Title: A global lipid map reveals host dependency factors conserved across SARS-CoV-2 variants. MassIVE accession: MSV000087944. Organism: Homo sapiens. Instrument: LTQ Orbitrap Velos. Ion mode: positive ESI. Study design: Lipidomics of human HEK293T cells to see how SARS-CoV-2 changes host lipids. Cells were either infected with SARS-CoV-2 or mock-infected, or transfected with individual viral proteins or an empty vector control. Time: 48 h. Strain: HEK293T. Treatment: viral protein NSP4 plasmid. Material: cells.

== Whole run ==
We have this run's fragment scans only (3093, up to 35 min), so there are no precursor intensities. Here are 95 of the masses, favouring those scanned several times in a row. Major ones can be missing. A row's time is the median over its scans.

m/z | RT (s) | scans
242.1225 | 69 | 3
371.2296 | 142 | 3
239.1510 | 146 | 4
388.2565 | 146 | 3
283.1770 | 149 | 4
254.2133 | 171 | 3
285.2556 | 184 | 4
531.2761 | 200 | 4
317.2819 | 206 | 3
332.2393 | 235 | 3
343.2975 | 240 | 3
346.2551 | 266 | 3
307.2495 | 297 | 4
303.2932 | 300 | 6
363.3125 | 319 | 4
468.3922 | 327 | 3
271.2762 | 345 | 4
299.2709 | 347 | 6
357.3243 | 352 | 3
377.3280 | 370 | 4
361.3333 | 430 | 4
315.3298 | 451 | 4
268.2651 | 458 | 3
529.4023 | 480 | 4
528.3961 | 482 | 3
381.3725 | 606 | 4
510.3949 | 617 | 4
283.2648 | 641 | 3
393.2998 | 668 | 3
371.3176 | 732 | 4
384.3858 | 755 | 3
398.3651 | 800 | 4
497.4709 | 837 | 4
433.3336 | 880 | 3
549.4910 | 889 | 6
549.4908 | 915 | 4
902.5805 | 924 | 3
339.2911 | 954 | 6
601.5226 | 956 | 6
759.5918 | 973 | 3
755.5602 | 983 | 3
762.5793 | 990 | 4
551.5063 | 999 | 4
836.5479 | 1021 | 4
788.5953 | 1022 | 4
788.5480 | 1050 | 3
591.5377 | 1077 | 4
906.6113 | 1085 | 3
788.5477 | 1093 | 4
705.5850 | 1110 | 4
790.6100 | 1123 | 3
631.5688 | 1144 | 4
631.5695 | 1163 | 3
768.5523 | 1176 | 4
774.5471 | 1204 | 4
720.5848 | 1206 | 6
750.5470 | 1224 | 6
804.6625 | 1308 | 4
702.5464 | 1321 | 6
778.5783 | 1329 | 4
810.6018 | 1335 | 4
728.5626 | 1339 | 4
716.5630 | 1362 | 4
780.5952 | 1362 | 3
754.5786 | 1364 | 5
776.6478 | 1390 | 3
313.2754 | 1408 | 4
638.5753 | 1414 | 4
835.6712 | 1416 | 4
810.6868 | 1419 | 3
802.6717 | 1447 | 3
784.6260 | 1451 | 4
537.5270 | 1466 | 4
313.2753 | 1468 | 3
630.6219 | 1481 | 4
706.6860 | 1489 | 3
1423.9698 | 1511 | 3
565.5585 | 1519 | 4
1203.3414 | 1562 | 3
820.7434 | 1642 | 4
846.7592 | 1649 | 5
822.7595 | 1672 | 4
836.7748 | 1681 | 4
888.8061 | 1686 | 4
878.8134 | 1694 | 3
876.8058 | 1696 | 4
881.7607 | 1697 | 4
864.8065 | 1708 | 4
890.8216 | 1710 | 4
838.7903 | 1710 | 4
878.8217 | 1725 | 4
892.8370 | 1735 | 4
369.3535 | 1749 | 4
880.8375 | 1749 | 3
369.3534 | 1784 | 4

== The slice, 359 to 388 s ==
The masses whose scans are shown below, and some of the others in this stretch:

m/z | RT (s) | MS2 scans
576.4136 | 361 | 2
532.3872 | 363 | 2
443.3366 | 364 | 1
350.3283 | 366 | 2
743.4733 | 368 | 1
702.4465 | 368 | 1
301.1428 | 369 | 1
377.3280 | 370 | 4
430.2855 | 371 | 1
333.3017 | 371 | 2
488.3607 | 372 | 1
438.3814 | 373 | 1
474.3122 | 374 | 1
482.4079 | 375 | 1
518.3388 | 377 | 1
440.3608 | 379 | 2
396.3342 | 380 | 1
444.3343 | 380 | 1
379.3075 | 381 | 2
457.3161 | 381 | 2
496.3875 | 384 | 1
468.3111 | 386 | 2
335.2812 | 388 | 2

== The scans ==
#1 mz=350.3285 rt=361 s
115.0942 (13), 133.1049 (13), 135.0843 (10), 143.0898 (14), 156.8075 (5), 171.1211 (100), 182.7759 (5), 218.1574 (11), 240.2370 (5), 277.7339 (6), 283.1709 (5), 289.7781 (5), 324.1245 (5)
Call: Ion formula probably C19H44NO4+. The call may need more than this one scan. Some main peaks are unassigned, so the spectrum may be mixed.

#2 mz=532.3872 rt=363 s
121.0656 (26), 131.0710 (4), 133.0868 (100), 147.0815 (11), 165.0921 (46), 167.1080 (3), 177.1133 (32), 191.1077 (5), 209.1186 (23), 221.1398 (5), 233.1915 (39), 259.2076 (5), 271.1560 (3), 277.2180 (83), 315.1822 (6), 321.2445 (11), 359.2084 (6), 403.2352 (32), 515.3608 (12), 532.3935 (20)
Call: [M+NH4]+ of C28H50O8, probably CC(C)(C)CC(C)(C)c1ccc(OCCOCCOCCOCCOCCOCCOCCO)cc1. Estimated probability 0.74. Class: Benzene and substituted derivatives.
Ranked candidates for C28H50O8 [M+NH4]+: CC(C)(C)CC(C)(C)c1ccc(OCCOCCOCCOCCOCCOCCOCCO)cc1 (0.74) | something else (0.26)
Peaks: m/z 532.3935 C28H54NO8+ precursor | m/z 515.3608 C28H51O8+ (NH3 lost) | m/z 403.2352 C20H35O8+ (piece *c1ccc(OCCOCCOCCOCCOCCOCCOCCO)cc1) | m/z 359.2084 C18H31O7+ (C10H23NO lost) | m/z 315.1822 C16H27O6+ | m/z 277.2180 C18H29O2+ (piece *CCOCCOc1ccc(C(C)(C)CC(C)(C)C)cc1) | m/z 259.2076 C18H27O+ | m/z 233.1915 C16H25O+ (piece *CCOc1ccc(C(C)(C)CC(C)(C)C)cc1) | m/z 209.1186 C12H17O3+ | m/z 191.1077 C12H15O2+ | m/z 165.0921 C10H13O2+ | m/z 147.0815 C10H11O+ | m/z 121.0656 C8H9O+

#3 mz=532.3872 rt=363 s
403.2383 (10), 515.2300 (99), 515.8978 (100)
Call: Ion formula C28H54NO8+; adduct and structure open. A better scan would help confirm this. Some main peaks are unassigned, so the spectrum may be mixed.

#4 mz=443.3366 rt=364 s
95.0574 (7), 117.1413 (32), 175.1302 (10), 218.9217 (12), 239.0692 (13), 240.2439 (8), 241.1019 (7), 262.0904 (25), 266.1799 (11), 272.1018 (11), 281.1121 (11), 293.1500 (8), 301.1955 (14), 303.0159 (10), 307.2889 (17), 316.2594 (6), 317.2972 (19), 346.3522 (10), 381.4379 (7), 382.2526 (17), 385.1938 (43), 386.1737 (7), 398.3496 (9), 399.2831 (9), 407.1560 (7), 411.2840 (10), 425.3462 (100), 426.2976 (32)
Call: Ion formula probably C23H48NaO6+. This ion alone may not settle the call.

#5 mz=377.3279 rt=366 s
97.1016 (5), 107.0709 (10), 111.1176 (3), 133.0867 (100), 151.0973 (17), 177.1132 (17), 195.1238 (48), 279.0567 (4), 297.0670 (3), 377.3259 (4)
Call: Ion C21H45O5+, likely [M+H]+ of C21H44O5; structure open. Estimated probability 0.99. Class: Organooxygen compounds.
Peaks: m/z 377.3259 C21H45O5+ precursor | m/z 195.1238 C8H19O5+ (C13H26 lost) | m/z 151.0973 C6H15O4+ | m/z 107.0709 C4H11O3+ | m/z 97.1016 C7H13+

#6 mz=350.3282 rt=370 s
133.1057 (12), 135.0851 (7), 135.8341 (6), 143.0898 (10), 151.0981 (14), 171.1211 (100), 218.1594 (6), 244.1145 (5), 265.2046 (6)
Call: Ion formula probably C19H44NO4+. This ion alone may not settle the call. Some main peaks are unassigned, so the spectrum may be mixed.

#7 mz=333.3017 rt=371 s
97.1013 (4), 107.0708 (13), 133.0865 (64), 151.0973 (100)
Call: [M+H]+ of C19H40O4; a weak lead is 2-[2-(2-tridecoxyethoxy)ethoxy]ethanol, CCCCCCCCCCCCCOCCOCCOCCO or something close to it. Estimated probability 0.51. Class: Organooxygen compounds.
Ranked candidates for C19H40O4 [M+H]+: 2-[2-(2-tridecoxyethoxy)ethoxy]ethanol, CCCCCCCCCCCCCOCCOCCOCCO (0.34) | 2-[2-[2-(11-methyldodecoxy)ethoxy]ethoxy]ethanol, CC(C)CCCCCCCCCCOCCOCCOCCO (0.08) | something else (0.58)
Peaks: m/z 151.0973 C6H15O4+ (C13H26 lost) | m/z 107.0708 C4H11O3+ | m/z 97.1013 C7H13+

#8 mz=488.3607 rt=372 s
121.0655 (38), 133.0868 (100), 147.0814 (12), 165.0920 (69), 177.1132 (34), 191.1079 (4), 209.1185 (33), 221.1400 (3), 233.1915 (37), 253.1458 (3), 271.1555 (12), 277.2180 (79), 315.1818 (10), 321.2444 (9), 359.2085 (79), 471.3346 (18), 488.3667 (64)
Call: [M+NH4]+ of C26H46O7, probably CC(C)(C)CC(C)(C)c1ccc(OCCOCCOCCOCCOCCOCCO)cc1. Estimated probability 0.73. Class: Benzene and substituted derivatives.
Ranked candidates for C26H46O7 [M+NH4]+: CC(C)(C)CC(C)(C)c1ccc(OCCOCCOCCOCCOCCOCCO)cc1 (0.73) | something else (0.27)
Peaks: m/z 488.3667 C26H50NO7+ precursor | m/z 471.3346 C26H47O7+ (NH3 lost) | m/z 359.2085 C18H31O7+ (piece *c1ccc(OCCOCCOCCOCCOCCOCCO)cc1) | m/z 315.1818 C16H27O6+ (C10H23NO lost) | m/z 271.1555 C14H23O5+ | m/z 233.1915 C16H25O+ (piece *CCOc1ccc(C(C)(C)CC(C)(C)C)cc1) | m/z 209.1185 C12H17O3+ | m/z 191.1079 C12H15O2+ | m/z 165.0920 C10H13O2+ | m/z 147.0814 C10H11O+ | m/z 121.0655 C8H9O+

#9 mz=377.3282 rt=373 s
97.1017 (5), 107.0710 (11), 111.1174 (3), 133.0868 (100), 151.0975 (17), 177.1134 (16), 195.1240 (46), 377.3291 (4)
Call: Ion C21H45O5+, likely [M+H]+ of C21H44O5; structure open. Estimated probability 0.99. Class: Organooxygen compounds.
Peaks: m/z 377.3291 C21H45O5+ precursor | m/z 195.1240 C8H19O5+ (C13H26 lost) | m/z 151.0975 C6H15O4+ | m/z 107.0710 C4H11O3+ | m/z 97.1017 C7H13+

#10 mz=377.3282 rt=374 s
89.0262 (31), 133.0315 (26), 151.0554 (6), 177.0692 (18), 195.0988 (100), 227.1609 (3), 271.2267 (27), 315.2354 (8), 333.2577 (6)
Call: Ion formula C21H45O5+; adduct and structure open. A better scan would help confirm this. Some main peaks are unassigned, so the spectrum may be mixed.

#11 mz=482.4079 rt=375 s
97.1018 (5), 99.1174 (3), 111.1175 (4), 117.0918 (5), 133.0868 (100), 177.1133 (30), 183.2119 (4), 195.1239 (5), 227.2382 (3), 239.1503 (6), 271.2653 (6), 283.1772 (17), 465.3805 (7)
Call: Ion C25H56NO7+, likely [M+NH4]+ of C25H52O7; structure open. Estimated probability 0.86.
Ranked candidates for C25H52O7 [M+NH4]+: CCCCCCCCCCCCCOCCOCCOCCOCCOCCOCCO (0.15) | CCCCCCCCCCCC(C)OCCOCCOCCOCCOCCOCCO (in silico) (0.08) | something else (0.77)
Peaks: m/z 465.3805 C25H53O7+ (NH3 lost) | m/z 283.1772 C12H27O7+ (C13H29N lost) | m/z 239.1503 C10H23O6+ | m/z 195.1239 C8H19O5+ | m/z 117.0918 C6H13O2+ | m/z 111.1175 C8H15+ | m/z 97.1018 C7H13+

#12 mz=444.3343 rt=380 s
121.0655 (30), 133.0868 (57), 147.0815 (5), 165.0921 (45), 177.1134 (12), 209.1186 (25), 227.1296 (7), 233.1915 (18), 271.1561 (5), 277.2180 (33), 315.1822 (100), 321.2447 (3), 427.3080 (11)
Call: [M+NH4]+ of C24H42O6, probably CC(C)(C)CC(C)(C)c1ccc(OCCOCCOCCOCCOCCO)cc1. Estimated probability 0.71. Class: Benzene and substituted derivatives.
Ranked candidates for C24H42O6 [M+NH4]+: CC(C)(C)CC(C)(C)c1ccc(OCCOCCOCCOCCOCCO)cc1 (0.71) | CCCCCC(C)(C)c1ccc(OCCOCCOCCOCCOCCO)cc1 (0.04) | something else (0.25)
Peaks: m/z 427.3080 C24H43O6+ (NH3 lost) | m/z 315.1822 C16H27O6+ (piece *c1ccc(OCCOCCOCCOCCOCCO)cc1) | m/z 271.1561 C14H23O5+ (C10H23NO lost) | m/z 233.1915 C16H25O+ (piece *CCOc1ccc(C(C)(C)CC(C)(C)C)cc1) | m/z 227.1296 C12H19O4+ | m/z 209.1186 C12H17O3+ | m/z 165.0921 C10H13O2+ | m/z 147.0815 C10H11O+ | m/z 121.0655 C8H9O+

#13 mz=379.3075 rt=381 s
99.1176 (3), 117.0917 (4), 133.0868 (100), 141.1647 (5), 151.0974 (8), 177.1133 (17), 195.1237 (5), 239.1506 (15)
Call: Ion formula C20H43O6+; adduct and structure open. Estimated probability 1.00. Class: Organooxygen compounds.
Peaks: m/z 239.1506 C10H23O6+ (C10H20 lost) | m/z 195.1237 C8H19O5+ (C12H24O lost) | m/z 177.1133 C8H17O4+ | m/z 151.0974 C6H15O4+ | m/z 141.1647 C10H21+ | m/z 133.0868 C6H13O3+

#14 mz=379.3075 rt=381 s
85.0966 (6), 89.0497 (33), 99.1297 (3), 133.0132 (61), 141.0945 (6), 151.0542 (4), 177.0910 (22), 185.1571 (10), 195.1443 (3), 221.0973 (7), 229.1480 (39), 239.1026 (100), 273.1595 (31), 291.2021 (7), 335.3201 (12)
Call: Ion formula C20H43O6+; adduct and structure open. A better scan would help confirm this. Some main peaks are unassigned, so the spectrum may be mixed.

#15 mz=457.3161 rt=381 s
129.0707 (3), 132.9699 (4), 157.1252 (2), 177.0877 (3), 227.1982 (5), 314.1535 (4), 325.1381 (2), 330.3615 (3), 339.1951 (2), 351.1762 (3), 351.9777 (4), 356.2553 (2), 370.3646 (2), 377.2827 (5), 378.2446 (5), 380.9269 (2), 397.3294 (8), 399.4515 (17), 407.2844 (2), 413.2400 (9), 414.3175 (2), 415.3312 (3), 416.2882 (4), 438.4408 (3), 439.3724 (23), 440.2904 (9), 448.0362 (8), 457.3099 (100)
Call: Precursor loses NH3 to 440.2904. Fragments with one fitting formula: 129.0707 C10H9+.

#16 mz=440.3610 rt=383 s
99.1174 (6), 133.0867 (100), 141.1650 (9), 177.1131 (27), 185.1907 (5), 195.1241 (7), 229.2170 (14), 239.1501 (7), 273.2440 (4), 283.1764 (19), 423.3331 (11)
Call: Ion C22H50NO7+, likely [M+NH4]+ of C22H46O7; structure open. Estimated probability 0.99. Class: Organooxygen compounds.
Ranked candidates for C22H46O7 [M+NH4]+: CCCCCCCCCCOCCOCCOCCOCCOCCOCCO (0.48) | CC(C)CCCCCCCOCCOCCOCCOCCOCCOCCO (0.05) | something else (0.47)
Peaks: m/z 423.3331 C22H47O7+ (NH3 lost) | m/z 283.1764 C12H27O7+ (C10H23N lost) | m/z 239.1501 C10H23O6+ | m/z 229.2170 C14H29O2+ | m/z 195.1241 C8H19O5+ | m/z 185.1907 C12H25O+ | m/z 177.1131 C8H17O4+ | m/z 141.1650 C10H21+ | m/z 133.0867 C6H13O3+ | m/z 99.1174 C7H15+

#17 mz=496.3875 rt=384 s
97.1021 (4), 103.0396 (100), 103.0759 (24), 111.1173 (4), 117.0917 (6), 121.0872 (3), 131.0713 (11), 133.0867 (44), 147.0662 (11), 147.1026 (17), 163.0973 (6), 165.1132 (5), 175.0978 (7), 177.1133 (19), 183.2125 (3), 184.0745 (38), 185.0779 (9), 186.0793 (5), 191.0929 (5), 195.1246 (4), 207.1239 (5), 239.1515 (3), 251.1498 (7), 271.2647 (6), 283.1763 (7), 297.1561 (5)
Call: Fragments with one fitting formula: 165.1132 C7H17O4+, 163.0973 C7H15O4+, 147.1026 C7H15O3+, 147.0662 C6H11O4+, 133.0867 C6H13O3+, 131.0713 C6H11O3+, 117.0917 C6H13O2+, 103.0759 C5H11O2+, 103.0396 C4H7O3+. Often a marker: 133.0867 (polyethylene glycol unit); isomers are possible.

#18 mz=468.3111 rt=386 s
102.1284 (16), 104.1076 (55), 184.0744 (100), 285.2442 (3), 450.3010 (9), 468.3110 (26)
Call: Lipid: LPC 14:0 (C22H46NO7P, [M+H]+).
Peaks: m/z 468.3110 C22H47NO7P+ precursor | m/z 450.3010 C22H45NO6P+ (H2O lost) | m/z 184.0744 C5H15NO4P+ | m/z 104.1076 C5H14NO+ | m/z 102.1284 C6H16N+

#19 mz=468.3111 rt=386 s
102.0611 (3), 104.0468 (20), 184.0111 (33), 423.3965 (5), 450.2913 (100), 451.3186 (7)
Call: Ion formula probably C22H47NO7P+. Some main peaks are unassigned, so the spectrum may be mixed.

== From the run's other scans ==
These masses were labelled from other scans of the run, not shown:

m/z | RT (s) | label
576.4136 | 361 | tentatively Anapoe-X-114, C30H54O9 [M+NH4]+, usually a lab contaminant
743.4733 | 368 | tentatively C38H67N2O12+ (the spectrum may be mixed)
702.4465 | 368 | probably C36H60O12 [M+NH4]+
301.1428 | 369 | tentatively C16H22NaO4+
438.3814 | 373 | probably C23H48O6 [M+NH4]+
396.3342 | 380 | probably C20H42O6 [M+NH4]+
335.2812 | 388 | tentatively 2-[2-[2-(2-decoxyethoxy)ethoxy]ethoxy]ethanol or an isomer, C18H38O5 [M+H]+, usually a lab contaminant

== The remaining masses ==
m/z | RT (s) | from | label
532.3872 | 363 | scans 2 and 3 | likely CC(C)(C)CC(C)(C)c1ccc(OCCOCCOCCOCCOCCOCCOCCO)cc1, C28H50O8 [M+NH4]+, usually a lab contaminant
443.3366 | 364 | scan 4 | tentatively C23H48NaO6+
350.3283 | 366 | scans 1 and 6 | tentatively C19H44NO4+ (the spectrum may be mixed)
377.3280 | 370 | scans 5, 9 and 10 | probably C21H44O5 [M+H]+
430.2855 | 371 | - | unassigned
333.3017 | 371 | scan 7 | tentatively 2-[2-(2-tridecoxyethoxy)ethoxy]ethanol or an isomer, C19H40O4 [M+H]+, usually a lab contaminant
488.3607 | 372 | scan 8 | likely CC(C)(C)CC(C)(C)c1ccc(OCCOCCOCCOCCOCCOCCO)cc1, C26H46O7 [M+NH4]+, usually a lab contaminant
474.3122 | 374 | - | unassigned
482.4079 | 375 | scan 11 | probably C25H52O7 [M+NH4]+
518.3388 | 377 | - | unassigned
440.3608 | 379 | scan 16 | probably C22H46O7 [M+NH4]+
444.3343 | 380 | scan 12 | likely CC(C)(C)CC(C)(C)c1ccc(OCCOCCOCCOCCOCCO)cc1, C24H42O6 [M+NH4]+, usually a lab contaminant
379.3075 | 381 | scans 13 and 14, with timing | probably [M+H]+ of the molecule that gives 396.3342 (C20H42O6)
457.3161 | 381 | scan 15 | unassigned
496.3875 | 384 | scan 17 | unassigned
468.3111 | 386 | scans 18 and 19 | LPC 14:0, C22H46NO7P [M+H]+

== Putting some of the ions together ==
- At 380 s, 2 masses probably come from one molecule, C20H42O6: 396.3342 [M+NH4]+ and 379.3075 [M+H]+.